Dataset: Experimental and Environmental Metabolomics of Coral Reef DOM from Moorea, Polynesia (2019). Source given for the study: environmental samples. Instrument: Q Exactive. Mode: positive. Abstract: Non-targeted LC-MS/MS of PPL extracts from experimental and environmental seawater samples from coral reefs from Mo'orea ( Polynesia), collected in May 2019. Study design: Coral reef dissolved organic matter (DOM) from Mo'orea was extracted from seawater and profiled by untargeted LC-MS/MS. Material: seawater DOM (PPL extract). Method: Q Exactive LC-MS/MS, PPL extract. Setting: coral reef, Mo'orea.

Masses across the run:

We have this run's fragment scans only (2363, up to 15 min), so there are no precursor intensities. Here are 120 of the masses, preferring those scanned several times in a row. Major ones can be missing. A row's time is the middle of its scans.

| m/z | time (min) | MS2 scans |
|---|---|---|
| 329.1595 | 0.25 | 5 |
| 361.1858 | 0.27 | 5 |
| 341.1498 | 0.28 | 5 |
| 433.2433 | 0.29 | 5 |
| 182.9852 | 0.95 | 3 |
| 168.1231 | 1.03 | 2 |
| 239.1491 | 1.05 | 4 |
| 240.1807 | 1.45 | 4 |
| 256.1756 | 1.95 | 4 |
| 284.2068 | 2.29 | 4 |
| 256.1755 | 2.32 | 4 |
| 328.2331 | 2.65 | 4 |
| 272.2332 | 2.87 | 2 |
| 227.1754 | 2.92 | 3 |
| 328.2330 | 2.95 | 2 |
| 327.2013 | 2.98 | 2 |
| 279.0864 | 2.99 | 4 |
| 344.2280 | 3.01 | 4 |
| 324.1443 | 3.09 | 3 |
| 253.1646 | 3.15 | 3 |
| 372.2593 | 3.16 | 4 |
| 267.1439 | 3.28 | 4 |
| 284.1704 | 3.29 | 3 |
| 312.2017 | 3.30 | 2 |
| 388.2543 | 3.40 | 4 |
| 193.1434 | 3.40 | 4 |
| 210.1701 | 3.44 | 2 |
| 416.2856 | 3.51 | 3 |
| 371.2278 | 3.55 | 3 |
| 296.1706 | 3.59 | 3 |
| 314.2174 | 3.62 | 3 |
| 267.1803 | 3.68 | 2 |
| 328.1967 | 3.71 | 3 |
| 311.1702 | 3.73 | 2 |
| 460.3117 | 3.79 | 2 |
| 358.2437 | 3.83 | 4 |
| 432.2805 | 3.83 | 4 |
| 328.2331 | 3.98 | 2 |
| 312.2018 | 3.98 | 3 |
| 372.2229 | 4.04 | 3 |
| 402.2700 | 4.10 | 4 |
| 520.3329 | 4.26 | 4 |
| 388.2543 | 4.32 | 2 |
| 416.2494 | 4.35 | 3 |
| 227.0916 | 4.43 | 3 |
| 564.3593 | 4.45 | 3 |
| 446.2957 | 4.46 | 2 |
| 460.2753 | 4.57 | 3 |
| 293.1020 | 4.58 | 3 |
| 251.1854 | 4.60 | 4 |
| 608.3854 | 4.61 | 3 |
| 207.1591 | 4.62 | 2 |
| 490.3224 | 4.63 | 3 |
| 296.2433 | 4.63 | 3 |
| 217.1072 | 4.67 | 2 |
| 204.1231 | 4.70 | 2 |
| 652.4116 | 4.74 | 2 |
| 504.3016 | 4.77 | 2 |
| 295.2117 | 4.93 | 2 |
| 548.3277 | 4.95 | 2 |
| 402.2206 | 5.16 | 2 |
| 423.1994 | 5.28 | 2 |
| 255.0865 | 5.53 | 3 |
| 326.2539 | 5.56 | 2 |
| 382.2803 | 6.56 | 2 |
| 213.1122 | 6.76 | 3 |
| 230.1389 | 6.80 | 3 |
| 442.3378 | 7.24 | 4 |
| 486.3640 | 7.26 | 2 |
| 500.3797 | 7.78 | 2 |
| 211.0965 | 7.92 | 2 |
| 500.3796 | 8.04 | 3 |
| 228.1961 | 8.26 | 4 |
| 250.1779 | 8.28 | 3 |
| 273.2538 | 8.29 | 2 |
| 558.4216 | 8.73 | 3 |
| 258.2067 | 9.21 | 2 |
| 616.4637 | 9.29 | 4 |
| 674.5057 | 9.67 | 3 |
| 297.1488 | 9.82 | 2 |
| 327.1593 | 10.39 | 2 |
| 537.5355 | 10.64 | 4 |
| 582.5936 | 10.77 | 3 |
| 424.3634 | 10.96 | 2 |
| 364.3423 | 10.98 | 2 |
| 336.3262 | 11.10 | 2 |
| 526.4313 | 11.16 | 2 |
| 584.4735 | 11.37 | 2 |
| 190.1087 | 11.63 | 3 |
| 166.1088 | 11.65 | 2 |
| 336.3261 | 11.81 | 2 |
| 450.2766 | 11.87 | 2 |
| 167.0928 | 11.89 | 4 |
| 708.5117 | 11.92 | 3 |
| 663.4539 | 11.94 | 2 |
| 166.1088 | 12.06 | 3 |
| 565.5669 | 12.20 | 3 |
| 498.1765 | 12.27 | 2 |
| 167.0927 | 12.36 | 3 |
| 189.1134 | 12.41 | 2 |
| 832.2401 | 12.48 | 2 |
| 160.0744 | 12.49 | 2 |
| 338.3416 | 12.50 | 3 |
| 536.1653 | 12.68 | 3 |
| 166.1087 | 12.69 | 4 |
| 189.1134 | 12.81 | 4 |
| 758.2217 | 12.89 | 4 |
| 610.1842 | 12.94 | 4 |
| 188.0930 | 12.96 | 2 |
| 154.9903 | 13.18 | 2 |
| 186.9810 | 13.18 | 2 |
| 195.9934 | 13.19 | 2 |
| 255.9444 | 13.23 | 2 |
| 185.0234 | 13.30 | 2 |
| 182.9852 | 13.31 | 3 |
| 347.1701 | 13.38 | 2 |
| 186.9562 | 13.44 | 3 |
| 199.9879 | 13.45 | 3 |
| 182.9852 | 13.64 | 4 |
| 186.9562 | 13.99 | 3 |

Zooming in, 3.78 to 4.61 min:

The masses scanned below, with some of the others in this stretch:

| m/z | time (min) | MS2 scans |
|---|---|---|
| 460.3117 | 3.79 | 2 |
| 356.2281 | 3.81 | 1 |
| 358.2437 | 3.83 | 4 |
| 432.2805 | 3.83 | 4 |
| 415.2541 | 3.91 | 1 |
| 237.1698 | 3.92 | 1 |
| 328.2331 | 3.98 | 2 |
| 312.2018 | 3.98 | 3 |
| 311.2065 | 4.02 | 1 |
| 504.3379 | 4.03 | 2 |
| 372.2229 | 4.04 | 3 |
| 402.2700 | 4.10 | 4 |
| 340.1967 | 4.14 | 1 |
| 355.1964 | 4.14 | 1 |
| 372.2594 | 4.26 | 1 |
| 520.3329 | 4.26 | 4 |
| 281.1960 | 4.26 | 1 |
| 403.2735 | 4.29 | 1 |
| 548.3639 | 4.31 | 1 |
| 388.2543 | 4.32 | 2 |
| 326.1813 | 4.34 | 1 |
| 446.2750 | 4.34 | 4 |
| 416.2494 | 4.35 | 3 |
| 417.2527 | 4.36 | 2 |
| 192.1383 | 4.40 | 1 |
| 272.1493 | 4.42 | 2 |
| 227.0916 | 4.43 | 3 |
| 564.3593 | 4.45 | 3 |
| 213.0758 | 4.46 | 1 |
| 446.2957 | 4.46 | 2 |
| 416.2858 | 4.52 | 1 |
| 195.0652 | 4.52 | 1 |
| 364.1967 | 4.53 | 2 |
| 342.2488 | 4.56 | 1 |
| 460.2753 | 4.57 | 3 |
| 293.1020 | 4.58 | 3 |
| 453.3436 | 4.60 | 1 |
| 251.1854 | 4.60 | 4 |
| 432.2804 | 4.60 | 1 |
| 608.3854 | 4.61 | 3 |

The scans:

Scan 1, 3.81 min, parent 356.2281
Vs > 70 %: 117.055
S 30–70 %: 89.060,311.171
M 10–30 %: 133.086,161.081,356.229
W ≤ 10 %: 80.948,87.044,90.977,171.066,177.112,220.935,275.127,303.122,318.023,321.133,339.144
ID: Ion C15H34NO8+, likely [M+NH4]+ of C15H30O8; structure open. Estimated probability 0.92.
Peaks:
  87.044 = C4H7O2+
  89.060 = C4H9O2+
  117.055 = C5H9O3+
  133.086 = C6H13O3+
  161.081 = C7H13O4+
  171.066 = C8H11O4+
  177.112 = C8H17O4+
  311.171 = C13H27O8+ (C2H7N lost)
  356.229 = C15H34NO8+ (precursor)

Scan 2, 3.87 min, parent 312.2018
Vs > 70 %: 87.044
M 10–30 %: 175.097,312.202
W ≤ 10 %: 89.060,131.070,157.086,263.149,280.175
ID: Ion C13H30NO7+, likely [M+NH4]+ of C13H26O7; structure open. Estimated probability 0.99. Likely class: Organooxygen compounds.
Peaks:
  87.044 = C4H7O2+
  89.060 = C4H9O2+
  131.070 = C6H11O3+
  263.149 = C12H23O6+
  280.175 = C12H26NO6+ (CH4O lost)
  312.202 = C13H30NO7+ (precursor)
Possible structures for C13H26O7 [M+NH4]+ (probability):
  COCCOCCOCCOCCOCCOC(C)=O, p=18%
  2-methoxy-1,4,7,10,13,16-hexaoxacyclooctadecane, COC1COCCOCCOCCOCCOCCO1, p=7%
  COCCOCCOCCOCCOCCOCC=O, p=3%
  something else, p=72%

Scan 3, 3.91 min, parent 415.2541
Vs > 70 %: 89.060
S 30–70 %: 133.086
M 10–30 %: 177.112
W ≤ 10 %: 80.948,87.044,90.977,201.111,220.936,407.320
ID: C18H38O10, seen as [M+H]+; assigned to Nonaethylene glycol, OCCOCCOCCOCCOCCOCCOCCOCCOCCO. Estimated probability 0.92. Likely class: Organooxygen compounds.
Peaks:
  87.044 = C4H7O2+
  89.060 = C4H9O2+ (*CCOCCO)
  133.086 = C6H13O3+ (*CCOCCOCCO)
  177.112 = C8H17O4+ (*CCOCCOCCOCCO)
Possible structures for C18H38O10 [M+H]+ (probability):
  Nonaethylene glycol, OCCOCCOCCOCCOCCOCCOCCOCCOCCO, p=92%
  something else, p=8%

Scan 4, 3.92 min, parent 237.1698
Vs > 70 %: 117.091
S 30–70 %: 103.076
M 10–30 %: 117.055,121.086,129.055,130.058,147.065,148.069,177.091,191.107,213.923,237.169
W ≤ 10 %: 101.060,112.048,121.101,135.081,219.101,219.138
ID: Ion C11H25O5+, likely [M+H]+ of C11H24O5; structure open. Estimated probability 0.94. Likely class: Organooxygen compounds.
Peaks:
  101.060 = C5H9O2+
  103.076 = C5H11O2+
  117.055 = C5H9O3+
  117.091 = C6H13O2+
  121.086 = C5H13O3+
  121.101 = C9H13+
  129.055 = C6H9O3+
  135.081 = C9H11O+
  237.169 = C11H25O5+ (precursor)

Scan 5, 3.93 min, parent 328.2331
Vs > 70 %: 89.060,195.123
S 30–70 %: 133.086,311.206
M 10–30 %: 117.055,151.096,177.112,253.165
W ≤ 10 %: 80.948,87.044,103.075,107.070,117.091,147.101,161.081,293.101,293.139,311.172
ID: Ion C14H34NO7+, likely [M+NH4]+ of C14H30O7; structure open. Estimated probability 0.96. Likely class: Organooxygen compounds.
Peaks:
  89.060 = C4H9O2+
  103.075 = C5H11O2+
  107.070 = C4H11O3+
  117.055 = C5H9O3+
  117.091 = C6H13O2+
  133.086 = C6H13O3+
  147.101 = C7H15O3+
  151.096 = C6H15O4+
  177.112 = C8H17O4+
  195.123 = C8H19O5+
  253.165 = C11H25O6+ (C3H9NO lost)
  311.206 = C14H31O7+ (NH3 lost)
Possible structures for C14H30O7 [M+NH4]+ (probability):
  OCCCOCCOCCOCCOCCOCCCO, p=10%
  OCCCOCCCOCCOCCOCCOCCO (in silico), p=5%
  CC(O)COC(C)COCCOCCOCCOCCO (in silico), p=4%
  something else, p=81%

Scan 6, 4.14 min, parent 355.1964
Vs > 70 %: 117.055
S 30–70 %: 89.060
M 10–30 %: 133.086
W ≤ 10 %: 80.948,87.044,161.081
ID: [M+H]+ of C15H30O9; best candidate, uncertain: COC(=O)COCCOCCOCCOCCOCCOCCO. Estimated probability 0.62. Likely class: Carboxylic acids and derivatives.
Peaks:
  89.060 = C4H9O2+
  117.055 = C5H9O3+
  133.086 = C6H13O3+
  161.081 = C7H13O4+
Possible structures for C15H30O9 [M+H]+ (probability):
  COC(=O)COCCOCCOCCOCCOCCOCCO, p=62%
  something else, p=38%

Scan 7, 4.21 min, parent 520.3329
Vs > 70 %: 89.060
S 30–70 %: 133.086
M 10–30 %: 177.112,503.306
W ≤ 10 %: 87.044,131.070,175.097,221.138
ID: [M+NH4]+, C22H46O12, OCCOCCOCCOCCOCCOCCOCCOCCOCCOCCOCCO, undecaethylene glycol [level 2]. (Organic oxygen compounds > Organooxygen compounds).
Peaks:
  87.044 = C4H7O2+
  89.060 = C4H9O2+ (*CCOCCO)
  131.070 = C6H11O3+
  133.086 = C6H13O3+ (*CCOCCOCCO)
  175.097 = C8H15O4+
  177.112 = C8H17O4+ (*CCOCCOCCOCCO)
  221.138 = C10H21O5+ (*CCOCCOCCOCCOCCO)
  503.306 = C22H47O12+ (NH3 lost)

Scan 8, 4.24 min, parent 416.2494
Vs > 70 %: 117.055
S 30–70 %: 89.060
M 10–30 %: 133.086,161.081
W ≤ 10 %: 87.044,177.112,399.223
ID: [M+NH4]+ of C17H34O10; a weak lead is COC(=O)COCCOCCOCCOCCOCCOCCOCCO or something close to it. Estimated probability 0.52. Likely class: Carboxylic acids and derivatives.
Peaks:
  89.060 = C4H9O2+
  117.055 = C5H9O3+
  133.086 = C6H13O3+
  161.081 = C7H13O4+
  177.112 = C8H17O4+
  399.223 = C17H35O10+ (NH3 lost)
Possible structures for C17H34O10 [M+NH4]+ (probability):
  COC(=O)COCCOCCOCCOCCOCCOCCOCCO, p=38%
  something else, p=62%

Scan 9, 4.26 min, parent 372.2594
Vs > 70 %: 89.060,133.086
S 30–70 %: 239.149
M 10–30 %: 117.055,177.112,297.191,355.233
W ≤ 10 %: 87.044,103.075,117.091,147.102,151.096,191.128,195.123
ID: Ion C16H38NO8+, likely [M+NH4]+ of C16H34O8; structure open. Estimated probability 0.99. Likely class: Organooxygen compounds.
Peaks:
  89.060 = C4H9O2+
  103.075 = C5H11O2+
  117.055 = C5H9O3+
  133.086 = C6H13O3+
  147.102 = C7H15O3+
  151.096 = C6H15O4+
  177.112 = C8H17O4+
  195.123 = C8H19O5+
  239.149 = C10H23O6+
  297.191 = C13H29O7+ (C3H9NO lost)
  355.233 = C16H35O8+ (NH3 lost)
Possible structures for C16H34O8 [M+NH4]+ (probability):
  CC(CO)OCC(C)OCCOCCOCCOCCOCCO (in silico), p=10%
  CC(O)COC(C)COCCOCCOCCOCCOCCO (in silico), p=6%
  something else, p=84%

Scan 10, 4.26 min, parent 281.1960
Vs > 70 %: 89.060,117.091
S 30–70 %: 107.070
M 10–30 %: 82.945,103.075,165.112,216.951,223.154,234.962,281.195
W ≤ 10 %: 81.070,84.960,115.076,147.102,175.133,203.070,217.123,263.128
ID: Ion C13H29O6+, likely [M+H]+ of C13H28O6; structure open. Estimated probability 0.97. Likely class: Organooxygen compounds.
Peaks:
  81.070 = C6H9+
  89.060 = C4H9O2+
  103.075 = C5H11O2+
  107.070 = C4H11O3+
  115.076 = C6H11O2+
  117.091 = C6H13O2+
  147.102 = C7H15O3+
  165.112 = C7H17O4+
  175.133 = C9H19O3+
  223.154 = C10H23O5+ (C3H6O lost)
  281.195 = C13H29O6+ (precursor)
Possible structures for C13H28O6 [M+H]+ (probability):
  CC(CO)OCC(C)OCC(C)OCCOCCO (in silico), p=8%
  CC(O)COC(C)COC(C)COCCOCCO (in silico), p=3%
  something else, p=89%

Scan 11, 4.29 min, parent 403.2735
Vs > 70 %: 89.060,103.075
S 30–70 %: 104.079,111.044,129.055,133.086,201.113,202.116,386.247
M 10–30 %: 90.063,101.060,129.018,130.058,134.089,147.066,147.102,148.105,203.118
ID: Likely COCCOCCOCCOCCOCCOCCOCCOCCO (C17H36O9, [M+NH4]+). Estimated probability 0.71. Likely class: Organooxygen compounds. What was isolated is the M+1 isotope of that ion.

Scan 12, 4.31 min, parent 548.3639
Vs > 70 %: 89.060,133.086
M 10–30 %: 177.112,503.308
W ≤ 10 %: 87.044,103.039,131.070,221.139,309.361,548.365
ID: Ion C24H54NO12+, likely [M+NH4]+ of C24H50O12; structure open. Estimated probability 0.94. Likely class: Organooxygen compounds.
Peaks:
  87.044 = C4H7O2+
  89.060 = C4H9O2+
  103.039 = C4H7O3+
  131.070 = C6H11O3+
  133.086 = C6H13O3+
  177.112 = C8H17O4+
  548.365 = C24H54NO12+ (precursor)
Possible structures for C24H50O12 [M+NH4]+ (probability):
  CCOCCOCCOCCOCCOCCOCCOCCOCCOCCOCCOCCO (in silico), p=13%
  something else, p=87%

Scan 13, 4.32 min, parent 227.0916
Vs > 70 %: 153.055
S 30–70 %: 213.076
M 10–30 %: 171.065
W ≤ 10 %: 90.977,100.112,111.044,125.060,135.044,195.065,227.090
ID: Ion formula C11H15O5+; adduct and structure open. Estimated probability 1.00.
Peaks:
  135.044 = C8H7O2+ (C3H8O3 lost)
  153.055 = C8H9O3+ (C3H6O2 lost)
  171.065 = C8H11O4+ (C3H4O lost)
  195.065 = C10H11O4+ (CH4O lost)
  213.076 = C10H13O5+ (CH2 lost)
  227.090 = C11H15O5+ (precursor)

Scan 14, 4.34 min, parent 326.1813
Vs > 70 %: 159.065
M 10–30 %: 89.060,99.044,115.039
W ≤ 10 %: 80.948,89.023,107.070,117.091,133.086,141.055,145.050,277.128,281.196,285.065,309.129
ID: Ion formula probably C13H28NO8+. Estimated probability 0.83.
Peaks:
  89.060 = C4H9O2+
  99.044 = C5H7O2+
  115.039 = C5H7O3+
  145.050 = C6H9O4+
  159.065 = C7H11O4+
  277.128 = C12H21O7+

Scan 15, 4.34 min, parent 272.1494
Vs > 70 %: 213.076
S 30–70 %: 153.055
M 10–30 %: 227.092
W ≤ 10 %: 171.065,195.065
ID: Ion formula C13H22NO5+; adduct and structure open. Estimated probability 0.99.
Peaks:
  153.055 = C8H9O3+
  195.065 = C10H11O4+
  213.076 = C10H13O5+ (C3H9N lost)
  227.092 = C11H15O5+ (C2H7N lost)

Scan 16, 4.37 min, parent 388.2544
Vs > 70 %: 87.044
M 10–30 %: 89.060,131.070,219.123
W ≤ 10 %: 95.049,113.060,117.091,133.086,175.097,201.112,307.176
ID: [M+NH4]+ of C16H34O9; best candidate, uncertain: Octaethylene glycol, OCCOCCOCCOCCOCCOCCOCCOCCO. Estimated probability 0.66. Likely class: Organooxygen compounds.
Peaks:
  87.044 = C4H7O2+
  89.060 = C4H9O2+
  113.060 = C6H9O2+
  131.070 = C6H11O3+
  133.086 = C6H13O3+
  175.097 = C8H15O4+
  307.176 = C14H27O7+
Possible structures for C16H34O9 [M+NH4]+ (probability):
  Octaethylene glycol, OCCOCCOCCOCCOCCOCCOCCOCCO, p=66%
  something else, p=34%

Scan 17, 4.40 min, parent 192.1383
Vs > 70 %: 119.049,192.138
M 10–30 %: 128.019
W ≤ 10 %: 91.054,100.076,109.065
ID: Ion formula C12H18NO+; adduct and structure open. Estimated probability 1.00. Likely class: Benzene and substituted derivatives.
Peaks:
  100.076 = C5H10NO+ (C7H8 lost)
  119.049 = C8H7O+ (C4H11N lost)
  192.138 = C12H18NO+ (precursor)

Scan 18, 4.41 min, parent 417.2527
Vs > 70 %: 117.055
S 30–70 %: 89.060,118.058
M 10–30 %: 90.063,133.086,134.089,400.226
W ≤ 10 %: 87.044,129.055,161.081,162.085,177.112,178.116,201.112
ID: Ion C17H38NO10+, likely [M+NH4]+ of C17H34O10; structure open. What was isolated is the M+1 isotope of that ion. Estimated probability 0.80.

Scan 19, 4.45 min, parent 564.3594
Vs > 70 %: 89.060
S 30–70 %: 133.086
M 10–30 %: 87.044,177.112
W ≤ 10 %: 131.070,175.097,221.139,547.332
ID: Putatively dodecaethylene glycol (C24H50O13, [M+NH4]+): OCCOCCOCCOCCOCCOCCOCCOCCOCCOCCOCCOCCO Stereochemistry is not determined. Compound class: Organic oxygen compounds / Organooxygen compounds.
Peaks:
  87.044 = C4H7O2+
  89.060 = C4H9O2+ (*CCOCCO)
  131.070 = C6H11O3+
  133.086 = C6H13O3+ (*CCOCCOCCO)
  175.097 = C8H15O4+
  177.112 = C8H17O4+ (*CCOCCOCCOCCO)
  221.139 = C10H21O5+ (*CCOCCOCCOCCOCCO)
  547.332 = C24H51O13+ (NH3 lost)

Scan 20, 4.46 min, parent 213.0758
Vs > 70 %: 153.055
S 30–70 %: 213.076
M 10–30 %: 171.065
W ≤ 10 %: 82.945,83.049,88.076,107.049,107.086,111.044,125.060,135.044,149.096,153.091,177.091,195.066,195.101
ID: Ion formula C10H13O5+; adduct and structure open. Estimated probability 1.00.
Peaks:
  111.044 = C6H7O2+
  125.060 = C7H9O2+ (C3H4O3 lost)
  135.044 = C8H7O2+ (C2H6O3 lost)
  153.055 = C8H9O3+ (C2H4O2 lost)
  171.065 = C8H11O4+ (C2H2O lost)
  195.066 = C10H11O4+ (H2O lost)
  213.076 = C10H13O5+ (precursor)

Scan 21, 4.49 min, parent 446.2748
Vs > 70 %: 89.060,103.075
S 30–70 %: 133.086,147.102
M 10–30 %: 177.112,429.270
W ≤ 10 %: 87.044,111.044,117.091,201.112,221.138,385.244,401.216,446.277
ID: Ion formula probably C22H40NO8+. Estimated probability 0.58.
Peaks:
  87.044 = C4H7O2+
  89.060 = C4H9O2+
  103.075 = C5H11O2+
  133.086 = C6H13O3+
  147.102 = C7H15O3+
  177.112 = C8H17O4+
  201.112 = C10H17O4+
  446.277 = C22H40NO8+ (precursor)

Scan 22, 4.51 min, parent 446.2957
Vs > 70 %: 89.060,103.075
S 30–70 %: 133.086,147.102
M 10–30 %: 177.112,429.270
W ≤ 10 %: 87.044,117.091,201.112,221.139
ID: Ion C19H44NO10+, likely [M+NH4]+ of C19H40O10; structure open. Estimated probability 0.98. Likely class: Organooxygen compounds.
Peaks:
  87.044 = C4H7O2+
  89.060 = C4H9O2+
  103.075 = C5H11O2+
  133.086 = C6H13O3+
  147.102 = C7H15O3+
  177.112 = C8H17O4+
  429.270 = C19H41O10+ (NH3 lost)
Possible structures for C19H40O10 [M+NH4]+ (probability):
  nonaethylene glycol monomethyl ether, COCCOCCOCCOCCOCCOCCOCCOCCOCCO, p=50%
  something else, p=50%

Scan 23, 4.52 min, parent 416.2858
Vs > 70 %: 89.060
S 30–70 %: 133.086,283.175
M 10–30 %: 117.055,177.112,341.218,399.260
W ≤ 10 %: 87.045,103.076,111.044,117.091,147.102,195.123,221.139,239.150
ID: Ion C18H42NO9+, likely [M+NH4]+ of C18H38O9; structure open. Estimated probability 0.79. Likely class: Organooxygen compounds.
Peaks:
  87.045 = C4H7O2+
  89.060 = C4H9O2+
  103.076 = C5H11O2+
  117.055 = C5H9O3+
  133.086 = C6H13O3+
  177.112 = C8H17O4+
  239.150 = C10H23O6+
  283.175 = C12H27O7+
  341.218 = C15H33O8+ (C3H9NO lost)
  399.260 = C18H39O9+ (NH3 lost)
Possible structures for C18H38O9 [M+NH4]+ (probability):
  3,6,9,12,15,18,21,24-octaoxahexacosan-1-ol, CCOCCOCCOCCOCCOCCOCCOCCOCCO, p=23%
  something else, p=77%

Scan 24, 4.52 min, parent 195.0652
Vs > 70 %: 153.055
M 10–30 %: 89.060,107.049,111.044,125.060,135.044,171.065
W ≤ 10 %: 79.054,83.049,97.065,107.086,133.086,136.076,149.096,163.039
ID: Ion formula C10H11O4+; adduct and structure open. Estimated probability 1.00.
Peaks:
  83.049 = C5H7O+
  107.049 = C7H7O+ (C3H4O3 lost)
  111.044 = C6H7O2+ (C4H4O2 lost)
  125.060 = C7H9O2+ (C3H2O2 lost)
  135.044 = C8H7O2+ (C2H4O2 lost)
  153.055 = C8H9O3+ (C2H2O lost)

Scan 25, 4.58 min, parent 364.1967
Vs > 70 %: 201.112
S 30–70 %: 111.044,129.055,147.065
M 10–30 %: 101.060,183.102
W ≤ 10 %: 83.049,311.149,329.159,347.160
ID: [M+NH4]+ of C16H26O8; a weak lead is 6-[4-(5-carboxypentanoyloxy)butoxy]-6-oxohexanoic acid, O=C(O)CCCCC(=O)OCCCCOC(=O)CCCCC(=O)O or something close to it. Estimated probability 0.51. Likely class: Carboxylic acids and derivatives.
Peaks:
  83.049 = C5H7O+
  101.060 = C5H9O2+
  111.044 = C6H7O2+
  129.055 = C6H9O3+
  147.065 = C6H11O4+
  183.102 = C10H15O3+
  201.112 = C10H17O4+
  329.159 = C16H25O7+ (H2O + NH3 lost)
Possible structures for C16H26O8 [M+NH4]+ (probability):
  6-[4-(5-carboxypentanoyloxy)butoxy]-6-oxohexanoic acid, O=C(O)CCCCC(=O)OCCCCOC(=O)CCCCC(=O)O, p=41%
  6-[3-(5-carboxypentanoyloxy)butoxy]-6-oxohexanoic acid, CC(CCOC(=O)CCCCC(=O)O)OC(=O)CCCCC(=O)O, p=15%
  something else, p=44%

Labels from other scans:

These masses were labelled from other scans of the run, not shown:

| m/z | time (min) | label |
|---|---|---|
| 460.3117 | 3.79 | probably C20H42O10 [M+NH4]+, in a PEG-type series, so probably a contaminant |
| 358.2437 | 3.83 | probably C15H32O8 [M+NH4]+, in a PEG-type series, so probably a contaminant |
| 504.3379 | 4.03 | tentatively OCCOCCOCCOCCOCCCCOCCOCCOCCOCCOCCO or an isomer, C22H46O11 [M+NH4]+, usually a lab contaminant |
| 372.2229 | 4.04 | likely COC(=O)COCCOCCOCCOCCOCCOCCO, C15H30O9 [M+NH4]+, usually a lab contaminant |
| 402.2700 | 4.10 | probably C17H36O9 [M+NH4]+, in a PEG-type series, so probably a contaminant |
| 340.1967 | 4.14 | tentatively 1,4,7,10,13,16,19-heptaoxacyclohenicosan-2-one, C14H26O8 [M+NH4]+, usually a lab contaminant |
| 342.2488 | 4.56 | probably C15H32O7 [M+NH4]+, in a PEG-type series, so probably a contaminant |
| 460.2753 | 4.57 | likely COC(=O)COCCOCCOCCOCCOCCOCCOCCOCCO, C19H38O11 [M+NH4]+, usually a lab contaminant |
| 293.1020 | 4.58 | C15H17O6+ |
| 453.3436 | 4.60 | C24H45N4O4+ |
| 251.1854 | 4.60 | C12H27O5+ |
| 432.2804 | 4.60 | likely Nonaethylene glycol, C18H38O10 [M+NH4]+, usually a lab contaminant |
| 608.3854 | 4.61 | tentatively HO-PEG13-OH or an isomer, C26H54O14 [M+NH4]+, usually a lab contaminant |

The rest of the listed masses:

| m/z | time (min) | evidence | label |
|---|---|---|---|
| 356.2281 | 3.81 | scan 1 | probably C15H30O8 [M+NH4]+ |
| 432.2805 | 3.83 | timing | probably [M+NH4]+ of the molecule that gives 415.2541 (Nonaethylene glycol), usually a lab contaminant |
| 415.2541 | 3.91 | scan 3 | Nonaethylene glycol, C18H38O10 [M+H]+, usually a lab contaminant |
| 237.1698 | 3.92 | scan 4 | probably C11H24O5 [M+H]+ |
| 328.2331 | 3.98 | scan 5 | probably C14H30O7 [M+NH4]+ |
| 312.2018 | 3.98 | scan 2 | probably C13H26O7 [M+NH4]+ |
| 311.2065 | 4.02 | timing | probably [M+H]+ of the molecule that gives 328.2331 (C14H30O7) |
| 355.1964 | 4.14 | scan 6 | tentatively COC(=O)COCCOCCOCCOCCOCCOCCO, C15H30O9 [M+H]+, usually a lab contaminant |
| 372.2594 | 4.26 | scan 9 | probably C16H34O8 [M+NH4]+ |
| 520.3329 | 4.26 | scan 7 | putatively undecaethylene glycol, C22H46O12 [M+NH4]+, usually a lab contaminant |
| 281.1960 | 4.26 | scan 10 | probably C13H28O6 [M+H]+ |
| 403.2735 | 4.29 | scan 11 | perhaps an isotope peak of C17H40NO9+ |
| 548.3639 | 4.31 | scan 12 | probably C24H50O12 [M+NH4]+, in a PEG-type series, so probably a contaminant |
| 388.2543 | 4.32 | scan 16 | tentatively Octaethylene glycol, C16H34O9 [M+NH4]+, usually a lab contaminant |
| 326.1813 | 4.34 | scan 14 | tentatively C13H28NO8+ |
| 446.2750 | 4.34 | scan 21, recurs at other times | tentatively C22H40NO8+ (perhaps background, or a peak's tail) |
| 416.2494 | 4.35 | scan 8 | tentatively COC(=O)COCCOCCOCCOCCOCCOCCOCCO or an isomer, C17H34O10 [M+NH4]+, usually a lab contaminant |
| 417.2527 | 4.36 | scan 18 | perhaps an isotope peak of C17H38NO10+ |
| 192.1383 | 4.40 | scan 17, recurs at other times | C12H18NO+ (perhaps background, or a peak's tail) |
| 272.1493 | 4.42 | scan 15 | C13H22NO5+ |
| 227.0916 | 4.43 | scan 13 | C11H15O5+ |
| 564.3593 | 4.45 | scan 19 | putatively dodecaethylene glycol, C24H50O13 [M+NH4]+, usually a lab contaminant |
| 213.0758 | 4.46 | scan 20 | C10H13O5+ |
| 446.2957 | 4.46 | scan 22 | probably C19H40O10 [M+NH4]+, in a PEG-type series, so probably a contaminant |
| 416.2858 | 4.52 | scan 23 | probably C18H38O9 [M+NH4]+ |
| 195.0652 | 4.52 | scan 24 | C10H11O4+ |
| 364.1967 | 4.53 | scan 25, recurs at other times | tentatively 6-[4-(5-carboxypentanoyloxy)butoxy]-6-oxohexanoic acid or an isomer, C16H26O8 [M+NH4]+, usually a lab contaminant (perhaps background, or a peak's tail) |

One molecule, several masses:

- At 3.91 min, 2 masses probably come from one molecule, Nonaethylene glycol (C18H38O10), usually a lab contaminant: 415.2541 [M+H]+ and 432.2805 [M+NH4]+.
- At 3.98 min, 2 masses probably come from one molecule, C14H30O7: 328.2331 [M+NH4]+ and 311.2065 [M+H]+.